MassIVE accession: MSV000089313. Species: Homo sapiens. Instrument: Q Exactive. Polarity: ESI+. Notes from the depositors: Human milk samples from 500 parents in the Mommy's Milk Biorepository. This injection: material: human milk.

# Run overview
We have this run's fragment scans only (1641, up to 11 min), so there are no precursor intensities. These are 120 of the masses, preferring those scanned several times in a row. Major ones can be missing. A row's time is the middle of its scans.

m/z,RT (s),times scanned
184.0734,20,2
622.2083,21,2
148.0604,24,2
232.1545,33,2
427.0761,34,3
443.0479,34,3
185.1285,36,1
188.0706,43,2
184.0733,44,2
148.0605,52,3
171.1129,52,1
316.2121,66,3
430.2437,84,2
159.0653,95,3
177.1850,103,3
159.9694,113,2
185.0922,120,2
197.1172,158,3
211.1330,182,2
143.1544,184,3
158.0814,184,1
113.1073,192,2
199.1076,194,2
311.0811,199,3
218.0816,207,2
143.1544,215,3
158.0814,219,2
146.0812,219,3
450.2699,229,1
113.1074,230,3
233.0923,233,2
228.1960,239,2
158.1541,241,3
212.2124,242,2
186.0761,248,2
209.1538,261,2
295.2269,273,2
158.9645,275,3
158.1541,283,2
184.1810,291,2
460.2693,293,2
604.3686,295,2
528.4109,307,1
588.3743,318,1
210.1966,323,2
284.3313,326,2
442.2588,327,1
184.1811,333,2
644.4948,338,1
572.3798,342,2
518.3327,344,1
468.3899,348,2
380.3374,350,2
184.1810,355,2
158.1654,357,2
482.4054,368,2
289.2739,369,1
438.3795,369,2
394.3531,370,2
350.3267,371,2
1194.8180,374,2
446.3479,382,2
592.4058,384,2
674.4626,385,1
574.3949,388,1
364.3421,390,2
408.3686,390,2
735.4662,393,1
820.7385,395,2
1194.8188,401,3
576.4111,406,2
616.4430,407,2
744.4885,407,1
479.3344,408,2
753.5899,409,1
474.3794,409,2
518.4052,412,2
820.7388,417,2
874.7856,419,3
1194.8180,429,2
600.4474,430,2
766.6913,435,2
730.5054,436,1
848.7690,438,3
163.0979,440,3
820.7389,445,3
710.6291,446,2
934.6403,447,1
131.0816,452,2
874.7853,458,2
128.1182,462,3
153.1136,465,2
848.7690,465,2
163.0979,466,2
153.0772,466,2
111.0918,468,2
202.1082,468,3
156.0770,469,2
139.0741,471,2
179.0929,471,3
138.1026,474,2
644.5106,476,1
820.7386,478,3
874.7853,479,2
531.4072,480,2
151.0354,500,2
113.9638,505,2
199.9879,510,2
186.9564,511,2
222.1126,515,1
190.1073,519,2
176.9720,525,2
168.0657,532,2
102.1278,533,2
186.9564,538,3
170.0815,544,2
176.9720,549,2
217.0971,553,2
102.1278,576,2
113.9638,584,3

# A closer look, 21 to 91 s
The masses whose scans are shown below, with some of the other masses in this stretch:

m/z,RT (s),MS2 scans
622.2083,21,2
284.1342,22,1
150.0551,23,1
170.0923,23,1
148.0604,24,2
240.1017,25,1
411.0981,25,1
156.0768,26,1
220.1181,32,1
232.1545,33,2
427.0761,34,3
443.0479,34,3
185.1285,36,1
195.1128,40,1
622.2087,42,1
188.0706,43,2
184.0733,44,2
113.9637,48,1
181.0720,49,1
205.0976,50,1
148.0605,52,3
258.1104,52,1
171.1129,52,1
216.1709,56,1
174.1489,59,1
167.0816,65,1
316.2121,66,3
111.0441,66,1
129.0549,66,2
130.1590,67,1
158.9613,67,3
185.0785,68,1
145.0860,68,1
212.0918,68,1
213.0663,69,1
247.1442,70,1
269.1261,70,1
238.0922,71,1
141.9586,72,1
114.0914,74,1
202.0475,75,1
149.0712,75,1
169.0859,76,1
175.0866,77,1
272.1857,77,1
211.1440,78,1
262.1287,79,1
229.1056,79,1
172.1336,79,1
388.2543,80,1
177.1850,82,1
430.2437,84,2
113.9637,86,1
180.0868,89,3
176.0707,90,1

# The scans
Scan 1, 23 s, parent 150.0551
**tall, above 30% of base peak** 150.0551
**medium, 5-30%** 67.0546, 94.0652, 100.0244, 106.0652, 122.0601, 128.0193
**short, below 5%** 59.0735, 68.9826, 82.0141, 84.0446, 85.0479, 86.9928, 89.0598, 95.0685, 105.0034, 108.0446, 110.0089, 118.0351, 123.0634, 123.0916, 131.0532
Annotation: Composition C8H8NO2+; not identified further. (p = 1.00).
Peak assignments:
  150.0551 = C8H8NO2+ (precursor)
  122.0601 = C7H8NO+
  108.0446 = C6H6NO+
  106.0652 = C7H8N+
  94.0652 = C6H8N+
  84.0446 = C4H6NO+
  67.0546 = C5H7+
Structure candidates for C8H9NO3 [M+H-H2O]+, most likely first:
  Pyridoxal, Cc1ncc(CO)c(C=O)c1O (22%)
  not listed (78%)

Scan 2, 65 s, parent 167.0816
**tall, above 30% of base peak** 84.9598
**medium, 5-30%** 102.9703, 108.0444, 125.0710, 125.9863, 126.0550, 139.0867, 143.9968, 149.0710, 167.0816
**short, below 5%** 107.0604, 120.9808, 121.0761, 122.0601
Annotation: C8H11N2O2+; most likely C8H10N2O2 as [M+H]+. No structure assigned. Much of the strong signal is not assigned to this ion.

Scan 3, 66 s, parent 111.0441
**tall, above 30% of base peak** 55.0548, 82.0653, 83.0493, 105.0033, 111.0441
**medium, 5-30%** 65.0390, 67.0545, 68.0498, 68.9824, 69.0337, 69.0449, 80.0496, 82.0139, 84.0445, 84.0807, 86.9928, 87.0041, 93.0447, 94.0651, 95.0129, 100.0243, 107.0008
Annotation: C6H7O2+; most likely C6H6O2 as [M+H]+. No structure assigned.

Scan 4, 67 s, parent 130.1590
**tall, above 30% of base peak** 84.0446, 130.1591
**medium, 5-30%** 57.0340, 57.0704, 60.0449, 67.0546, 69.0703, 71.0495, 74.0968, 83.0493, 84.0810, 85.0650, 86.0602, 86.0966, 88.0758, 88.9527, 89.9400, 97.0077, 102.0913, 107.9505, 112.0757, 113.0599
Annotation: Composition C8H20N+; not identified further.

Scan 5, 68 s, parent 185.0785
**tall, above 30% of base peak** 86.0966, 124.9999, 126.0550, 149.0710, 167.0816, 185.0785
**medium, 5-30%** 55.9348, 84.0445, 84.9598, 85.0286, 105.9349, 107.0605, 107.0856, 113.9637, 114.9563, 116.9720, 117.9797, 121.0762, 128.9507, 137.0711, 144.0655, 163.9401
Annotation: Low-mass fragments fit 144.0655 C6H10NO3+, 137.0711 C7H9N2O+, 126.0550 C6H8NO2+, 121.0762 C7H9N2+, 107.0605 C6H7N2+.

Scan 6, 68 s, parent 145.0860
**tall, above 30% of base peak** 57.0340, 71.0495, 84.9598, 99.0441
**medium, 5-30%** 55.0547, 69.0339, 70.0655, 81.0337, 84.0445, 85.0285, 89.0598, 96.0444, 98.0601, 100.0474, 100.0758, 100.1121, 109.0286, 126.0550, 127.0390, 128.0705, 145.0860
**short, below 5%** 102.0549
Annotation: C7H13O3+; most likely C7H12O3 as [M+H]+. No structure assigned. (p = 0.76).
Peak assignments:
  145.0860 = C7H13O3+ (precursor)
  99.0441 = C5H7O2+
  89.0598 = C4H9O2+
  85.0285 = C4H5O2+
  81.0337 = C5H5O+
  71.0495 = C4H7O+
  69.0339 = C4H5O+
  57.0340 = C3H5O+
  55.0547 = C4H7+

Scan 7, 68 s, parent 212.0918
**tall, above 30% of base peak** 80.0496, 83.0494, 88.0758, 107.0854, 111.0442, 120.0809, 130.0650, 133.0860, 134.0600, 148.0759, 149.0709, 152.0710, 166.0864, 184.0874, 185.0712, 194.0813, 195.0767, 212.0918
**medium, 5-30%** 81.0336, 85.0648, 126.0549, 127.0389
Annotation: Precursor loses H2O to 194.0813, CH2O2 + H2O to 148.0759, C5H7NO3 to 83.0494, C5H8O4 to 80.0496. Low-mass fragments fit 166.0864 C9H12NO2+, 152.0710 C8H10NO2+, 133.0860 C6H13O3+, 127.0389 C6H7O3+, 126.0549 C6H8NO2+, 120.0809 C8H10N+, 111.0442 C6H7O2+, 107.0854 C8H11+, 88.0758 C4H10NO+, 85.0648 C5H9O+, 83.0494 C5H7O+, 81.0336 C5H5O+, 80.0496 C5H6N+.

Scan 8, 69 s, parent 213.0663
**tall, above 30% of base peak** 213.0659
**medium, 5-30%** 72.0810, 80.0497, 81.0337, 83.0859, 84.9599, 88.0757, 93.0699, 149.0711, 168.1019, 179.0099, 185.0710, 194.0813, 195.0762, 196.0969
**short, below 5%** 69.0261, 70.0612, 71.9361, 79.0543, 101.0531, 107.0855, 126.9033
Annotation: Composition C12H9N2O2+; not identified further. This scan alone may not settle the call.

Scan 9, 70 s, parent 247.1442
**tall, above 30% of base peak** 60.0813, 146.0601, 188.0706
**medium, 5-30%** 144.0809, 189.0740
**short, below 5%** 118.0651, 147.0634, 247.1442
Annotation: Putatively Hypaphorine (C14H18N2O2, [M+H]+): C[N+](C)(C)C(Cc1c[nH]c2ccccc12)C(=O)[O-]. Class: Organic acids and derivatives > Carboxylic acids and derivatives.
Peak assignments:
  247.1442 = C14H19N2O2+ (precursor)
  188.0706 = C11H10NO2+
  146.0601 = C9H8NO+
  144.0809 = C10H10N+
  118.0651 = C8H8N+ (*c1c[nH]c2ccccc12)
  60.0813 = C3H10N+ protonated trimethylamine

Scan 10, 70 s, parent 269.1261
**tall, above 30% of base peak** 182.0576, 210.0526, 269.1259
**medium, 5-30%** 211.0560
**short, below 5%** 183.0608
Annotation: Appears at about the same time as scan 9, and the two masses fit one molecule, C14H18N2O2, as [M+H]+ there and [M+Na]+ here. [M+Na]+ of C14H18N2O2, probably Hypaphorine, C[N+](C)(C)C(Cc1c[nH]c2ccccc12)C(=O)O. (p = 0.81).
Peak assignments:
  269.1259 = C14H18N2NaO2+ (precursor)
  210.0526 = C11H9NNaO2+
  182.0576 = C10H9NNaO+
Structure candidates, most likely first:
  Hypaphorine, C[N+](C)(C)C(Cc1c[nH]c2ccccc12)C(=O)O as [M+Na]+ (81%)
  3-(1H-indol-3-yl)-2-(propylamino)propanoic acid, CCCNC(Cc1c[nH]c2ccccc12)C(=O)O as [M+Na]+ (7%)
  not listed (12%)

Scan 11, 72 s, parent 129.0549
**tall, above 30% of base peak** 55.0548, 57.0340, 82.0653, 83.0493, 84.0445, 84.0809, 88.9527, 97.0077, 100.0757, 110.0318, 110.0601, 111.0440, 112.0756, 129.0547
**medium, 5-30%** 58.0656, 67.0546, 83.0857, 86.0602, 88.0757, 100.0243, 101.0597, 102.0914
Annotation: Precursor loses H2O to 111.0440, CO to 101.0597, CH2O2 to 83.0493, C2H2O3 to 55.0548. Low-mass fragments fit 111.0440 C6H7O2+, 101.0597 C5H9O2+, 84.0445 C4H6NO+, 83.0493 C5H7O+, 67.0546 C5H7+, 57.0340 C3H5O+.

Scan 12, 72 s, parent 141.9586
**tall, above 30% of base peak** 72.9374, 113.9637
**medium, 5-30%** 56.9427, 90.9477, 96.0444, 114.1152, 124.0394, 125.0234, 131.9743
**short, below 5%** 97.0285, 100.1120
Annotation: Likely inorganic or metal-containing ion. (p = 0.80)

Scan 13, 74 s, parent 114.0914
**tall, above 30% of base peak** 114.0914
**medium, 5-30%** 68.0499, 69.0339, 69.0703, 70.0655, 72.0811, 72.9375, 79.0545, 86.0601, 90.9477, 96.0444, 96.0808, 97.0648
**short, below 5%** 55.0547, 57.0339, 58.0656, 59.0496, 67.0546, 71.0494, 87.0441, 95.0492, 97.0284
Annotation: C6H12NO+; most likely C6H11NO as [M+H]+. No structure assigned. (p = 0.80).
Peak assignments:
  114.0914 = C6H12NO+ (precursor)
  97.0648 = C6H9O+
  96.0808 = C6H10N+
  86.0601 = C4H8NO+
  79.0545 = C6H7+
  72.0811 = C4H10N+
  71.0494 = C4H7O+
  70.0655 = C4H8N+
  69.0703 = C5H9+
  69.0339 = C4H5O+
  68.0499 = C4H6N+
  67.0546 = C5H7+
  59.0496 = C3H7O+
  58.0656 = C3H8N+
  57.0339 = C3H5O+
  55.0547 = C4H7+
Structure candidates for C6H11NO [M+H]+, most likely first:
  Caprolactam, OC1=NCCCCC1 (13%)
  3-iminohexan-2-one, CCCC(=N)C(C)=O (5%)
  not listed (82%)

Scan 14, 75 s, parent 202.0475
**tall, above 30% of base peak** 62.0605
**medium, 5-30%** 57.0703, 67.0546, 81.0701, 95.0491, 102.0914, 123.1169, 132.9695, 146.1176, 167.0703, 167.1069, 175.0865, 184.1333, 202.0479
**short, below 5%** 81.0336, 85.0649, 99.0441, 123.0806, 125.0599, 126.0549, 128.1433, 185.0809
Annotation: Composition C9H9NNaO3+; not identified further. Another ion of the same compound would help confirm this.

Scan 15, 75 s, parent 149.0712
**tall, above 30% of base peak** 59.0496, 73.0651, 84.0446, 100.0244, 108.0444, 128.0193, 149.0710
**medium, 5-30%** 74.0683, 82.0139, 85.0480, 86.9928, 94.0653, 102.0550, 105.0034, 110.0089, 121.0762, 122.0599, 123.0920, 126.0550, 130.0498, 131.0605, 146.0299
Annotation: Composition C8H9N2O+; not identified further. This scan alone may not settle the call.

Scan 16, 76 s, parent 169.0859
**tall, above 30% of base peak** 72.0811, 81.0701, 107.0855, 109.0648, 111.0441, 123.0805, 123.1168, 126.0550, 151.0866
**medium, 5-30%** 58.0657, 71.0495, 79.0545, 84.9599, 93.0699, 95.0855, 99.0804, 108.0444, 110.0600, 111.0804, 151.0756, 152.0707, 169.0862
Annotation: C9H13O3+; most likely C9H12O3 as [M+H]+. No structure assigned. (p = 0.87).
Peak assignments:
  169.0862 = C9H13O3+ (precursor)
  151.0756 = C9H11O2+
  123.0805 = C8H11O+
  111.0804 = C7H11O+
  111.0441 = C6H7O2+
  109.0648 = C7H9O+
  107.0855 = C8H11+
  99.0804 = C6H11O+
  95.0855 = C7H11+
  93.0699 = C7H9+
  81.0701 = C6H9+
  79.0545 = C6H7+
  71.0495 = C4H7O+

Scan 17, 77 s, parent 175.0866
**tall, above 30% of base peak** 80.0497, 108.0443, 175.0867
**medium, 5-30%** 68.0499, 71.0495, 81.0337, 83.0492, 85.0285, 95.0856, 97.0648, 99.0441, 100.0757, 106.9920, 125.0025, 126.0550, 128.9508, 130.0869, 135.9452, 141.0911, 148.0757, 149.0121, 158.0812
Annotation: Tentative composition C10H11N2O+.

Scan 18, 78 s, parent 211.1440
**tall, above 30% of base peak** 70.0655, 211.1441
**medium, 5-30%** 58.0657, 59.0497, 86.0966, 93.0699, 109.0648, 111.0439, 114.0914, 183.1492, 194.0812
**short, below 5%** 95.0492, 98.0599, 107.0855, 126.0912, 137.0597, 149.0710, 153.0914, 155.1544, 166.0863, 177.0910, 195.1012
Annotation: [M+H]+ of C11H18N2O2; a weak lead is Cyclo(proline-leucine), CC(C)CC1NC(=O)C2CCCN2C1=O or something close to it. (p = 0.61). Likely class: Carboxylic acids and derivatives.
Peak assignments:
  211.1441 = C11H19N2O2+ (precursor)
  183.1492 = C10H19N2O+
  166.0863 = C9H12NO2+
  155.1544 = C9H19N2+
  153.0914 = C9H13O2+
  149.0710 = C8H9N2O+
  137.0597 = C8H9O2+
  126.0912 = C7H12NO+
  114.0914 = C6H12NO+
  111.0439 = C6H7O2+
  109.0648 = C7H9O+
  107.0855 = C8H11+
  98.0599 = C5H8NO+
  95.0492 = C6H7O+
  93.0699 = C7H9+
  86.0966 = C5H12N+
  70.0655 = C4H8N+
  59.0497 = C3H7O+
  58.0657 = C3H8N+

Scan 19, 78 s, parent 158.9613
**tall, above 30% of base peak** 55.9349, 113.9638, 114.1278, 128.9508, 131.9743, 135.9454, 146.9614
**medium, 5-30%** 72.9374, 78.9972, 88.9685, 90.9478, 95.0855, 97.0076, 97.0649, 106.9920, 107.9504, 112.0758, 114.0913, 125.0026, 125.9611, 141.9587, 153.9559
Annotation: Likely salt cluster ion. (p = 0.80)

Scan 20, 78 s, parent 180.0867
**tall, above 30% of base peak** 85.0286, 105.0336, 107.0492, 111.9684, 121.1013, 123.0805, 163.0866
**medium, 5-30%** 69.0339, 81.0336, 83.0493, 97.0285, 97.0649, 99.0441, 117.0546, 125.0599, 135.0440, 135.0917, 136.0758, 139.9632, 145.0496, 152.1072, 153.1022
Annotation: C6H14NO5+; most likely C6H10O5 as [M+NH4]+. No structure assigned. Much of the strong signal is not assigned to this ion.

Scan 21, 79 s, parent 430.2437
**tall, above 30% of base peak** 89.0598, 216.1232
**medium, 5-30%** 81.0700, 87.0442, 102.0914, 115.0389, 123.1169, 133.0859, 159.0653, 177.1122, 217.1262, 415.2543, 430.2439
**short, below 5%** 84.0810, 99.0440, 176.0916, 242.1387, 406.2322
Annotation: C21H36NO8+; most likely C21H35NO8 as [M+H]+. No structure assigned. (p = 0.89).
Peak assignments:
  430.2439 = C21H36NO8+ (precursor)
  242.1387 = C12H20NO4+
  216.1232 = C10H18NO4+
  177.1122 = C8H17O4+
  176.0916 = C7H14NO4+
  159.0653 = C7H11O4+
  133.0859 = C6H13O3+
  123.1169 = C9H15+
  115.0389 = C5H7O3+
  102.0914 = C5H12NO+
  99.0440 = C5H7O2+
  89.0598 = C4H9O2+
  87.0442 = C4H7O2+
  84.0810 = C5H10N+
  81.0700 = C6H9+
Structure candidates for C21H35NO8 [M+H]+, most likely first:
  COC(=O)CCC(=O)OCCN1C(C)(C)CC(OC(=O)CCC(=O)OC)CC1(C)C (50%)
  not listed (50%)

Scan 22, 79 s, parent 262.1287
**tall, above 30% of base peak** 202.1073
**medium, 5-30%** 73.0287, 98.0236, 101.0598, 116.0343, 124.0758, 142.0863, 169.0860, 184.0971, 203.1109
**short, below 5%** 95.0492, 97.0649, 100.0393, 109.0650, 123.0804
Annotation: C11H20NO6+; most likely C11H19NO6 as [M+H]+. No structure assigned. (p = 0.96). Likely class: Carboxylic acids and derivatives.
Peak assignments:
  202.1073 = C9H16NO4+
  184.0971 = C9H14NO3+
  169.0860 = C9H13O3+
  142.0863 = C7H12NO2+
  124.0758 = C7H10NO+
  123.0804 = C8H11O+
  116.0343 = C4H6NO3+
  101.0598 = C5H9O2+
  98.0236 = C4H4NO2+
  95.0492 = C6H7O+
  73.0287 = C3H5O2+
Structure candidates for C11H19NO6 [M+H]+, most likely first:
  CC(=O)OCC(C)(C)C(O)C(=O)NCCC(=O)O (in silico) (12%)
  CC(=O)OC(=O)CCNC(=O)C(O)C(C)(C)CO (5%)
  not listed (83%)

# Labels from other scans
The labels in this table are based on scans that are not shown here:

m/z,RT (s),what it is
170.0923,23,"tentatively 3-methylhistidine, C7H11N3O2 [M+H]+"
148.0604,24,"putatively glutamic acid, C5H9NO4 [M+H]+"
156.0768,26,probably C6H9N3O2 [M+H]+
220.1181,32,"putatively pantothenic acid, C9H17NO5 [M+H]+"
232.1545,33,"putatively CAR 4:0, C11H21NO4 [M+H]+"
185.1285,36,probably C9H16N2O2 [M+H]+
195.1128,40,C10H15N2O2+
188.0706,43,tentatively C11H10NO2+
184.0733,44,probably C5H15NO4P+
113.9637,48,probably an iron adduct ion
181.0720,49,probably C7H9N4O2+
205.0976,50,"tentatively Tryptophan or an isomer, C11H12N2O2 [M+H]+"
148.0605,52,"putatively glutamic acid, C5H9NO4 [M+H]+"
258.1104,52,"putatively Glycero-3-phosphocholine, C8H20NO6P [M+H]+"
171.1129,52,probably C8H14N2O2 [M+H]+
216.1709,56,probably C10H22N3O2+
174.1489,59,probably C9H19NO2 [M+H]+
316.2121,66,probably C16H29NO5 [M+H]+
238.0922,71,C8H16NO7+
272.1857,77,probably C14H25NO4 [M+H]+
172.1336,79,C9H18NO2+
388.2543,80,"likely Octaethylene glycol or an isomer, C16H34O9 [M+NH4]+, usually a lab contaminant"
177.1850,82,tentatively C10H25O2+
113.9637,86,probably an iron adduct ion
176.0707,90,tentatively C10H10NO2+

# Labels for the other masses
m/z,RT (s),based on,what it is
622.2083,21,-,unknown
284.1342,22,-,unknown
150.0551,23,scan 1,C8H8NO2+
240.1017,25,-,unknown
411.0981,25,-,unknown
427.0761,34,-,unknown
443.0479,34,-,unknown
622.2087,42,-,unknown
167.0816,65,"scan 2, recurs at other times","probably C8H10N2O2 [M+H]+ (the spectrum may be mixed) (perhaps background, or a peak's tail)"
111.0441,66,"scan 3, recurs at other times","probably C6H6O2 [M+H]+ (perhaps background, or a peak's tail)"
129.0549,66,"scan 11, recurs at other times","unknown (perhaps background, or a peak's tail)"
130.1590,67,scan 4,probably C8H20N+
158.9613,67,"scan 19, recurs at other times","probably a salt cluster ion (perhaps background, or a peak's tail)"
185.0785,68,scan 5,unknown
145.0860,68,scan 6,probably C7H12O3 [M+H]+
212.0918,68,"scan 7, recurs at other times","unknown (perhaps background, or a peak's tail)"
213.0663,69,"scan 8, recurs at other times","probably C12H9N2O2+ (perhaps background, or a peak's tail)"
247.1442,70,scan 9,"putatively Hypaphorine, C14H18N2O2 [M+H]+"
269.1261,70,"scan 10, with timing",probably [M+Na]+ of the molecule that gives 247.1442 (putatively Hypaphorine)
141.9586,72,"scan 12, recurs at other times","probably an inorganic or metal-containing ion (perhaps background, or a peak's tail)"
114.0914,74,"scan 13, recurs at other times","probably C6H11NO [M+H]+ (perhaps background, or a peak's tail)"
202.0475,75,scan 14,probably C9H9NNaO3+
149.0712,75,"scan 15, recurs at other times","probably C8H9N2O+ (perhaps background, or a peak's tail)"
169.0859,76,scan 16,probably C9H12O3 [M+H]+
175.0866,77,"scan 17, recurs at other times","tentatively C10H11N2O+ (perhaps background, or a peak's tail)"
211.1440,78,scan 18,"tentatively Cyclo(proline-leucine) or an isomer, C11H18N2O2 [M+H]+"
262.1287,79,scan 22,probably C11H19NO6 [M+H]+
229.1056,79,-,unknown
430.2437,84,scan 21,probably C21H35NO8 [M+H]+
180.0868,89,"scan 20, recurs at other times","probably C6H10O5 [M+NH4]+ (the spectrum may be mixed) (perhaps background, or a peak's tail)"

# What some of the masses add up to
- At 70 s, 2 masses probably come from one molecule, putatively Hypaphorine (C14H18N2O2): 247.1442 [M+H]+ and 269.1261 [M+Na]+.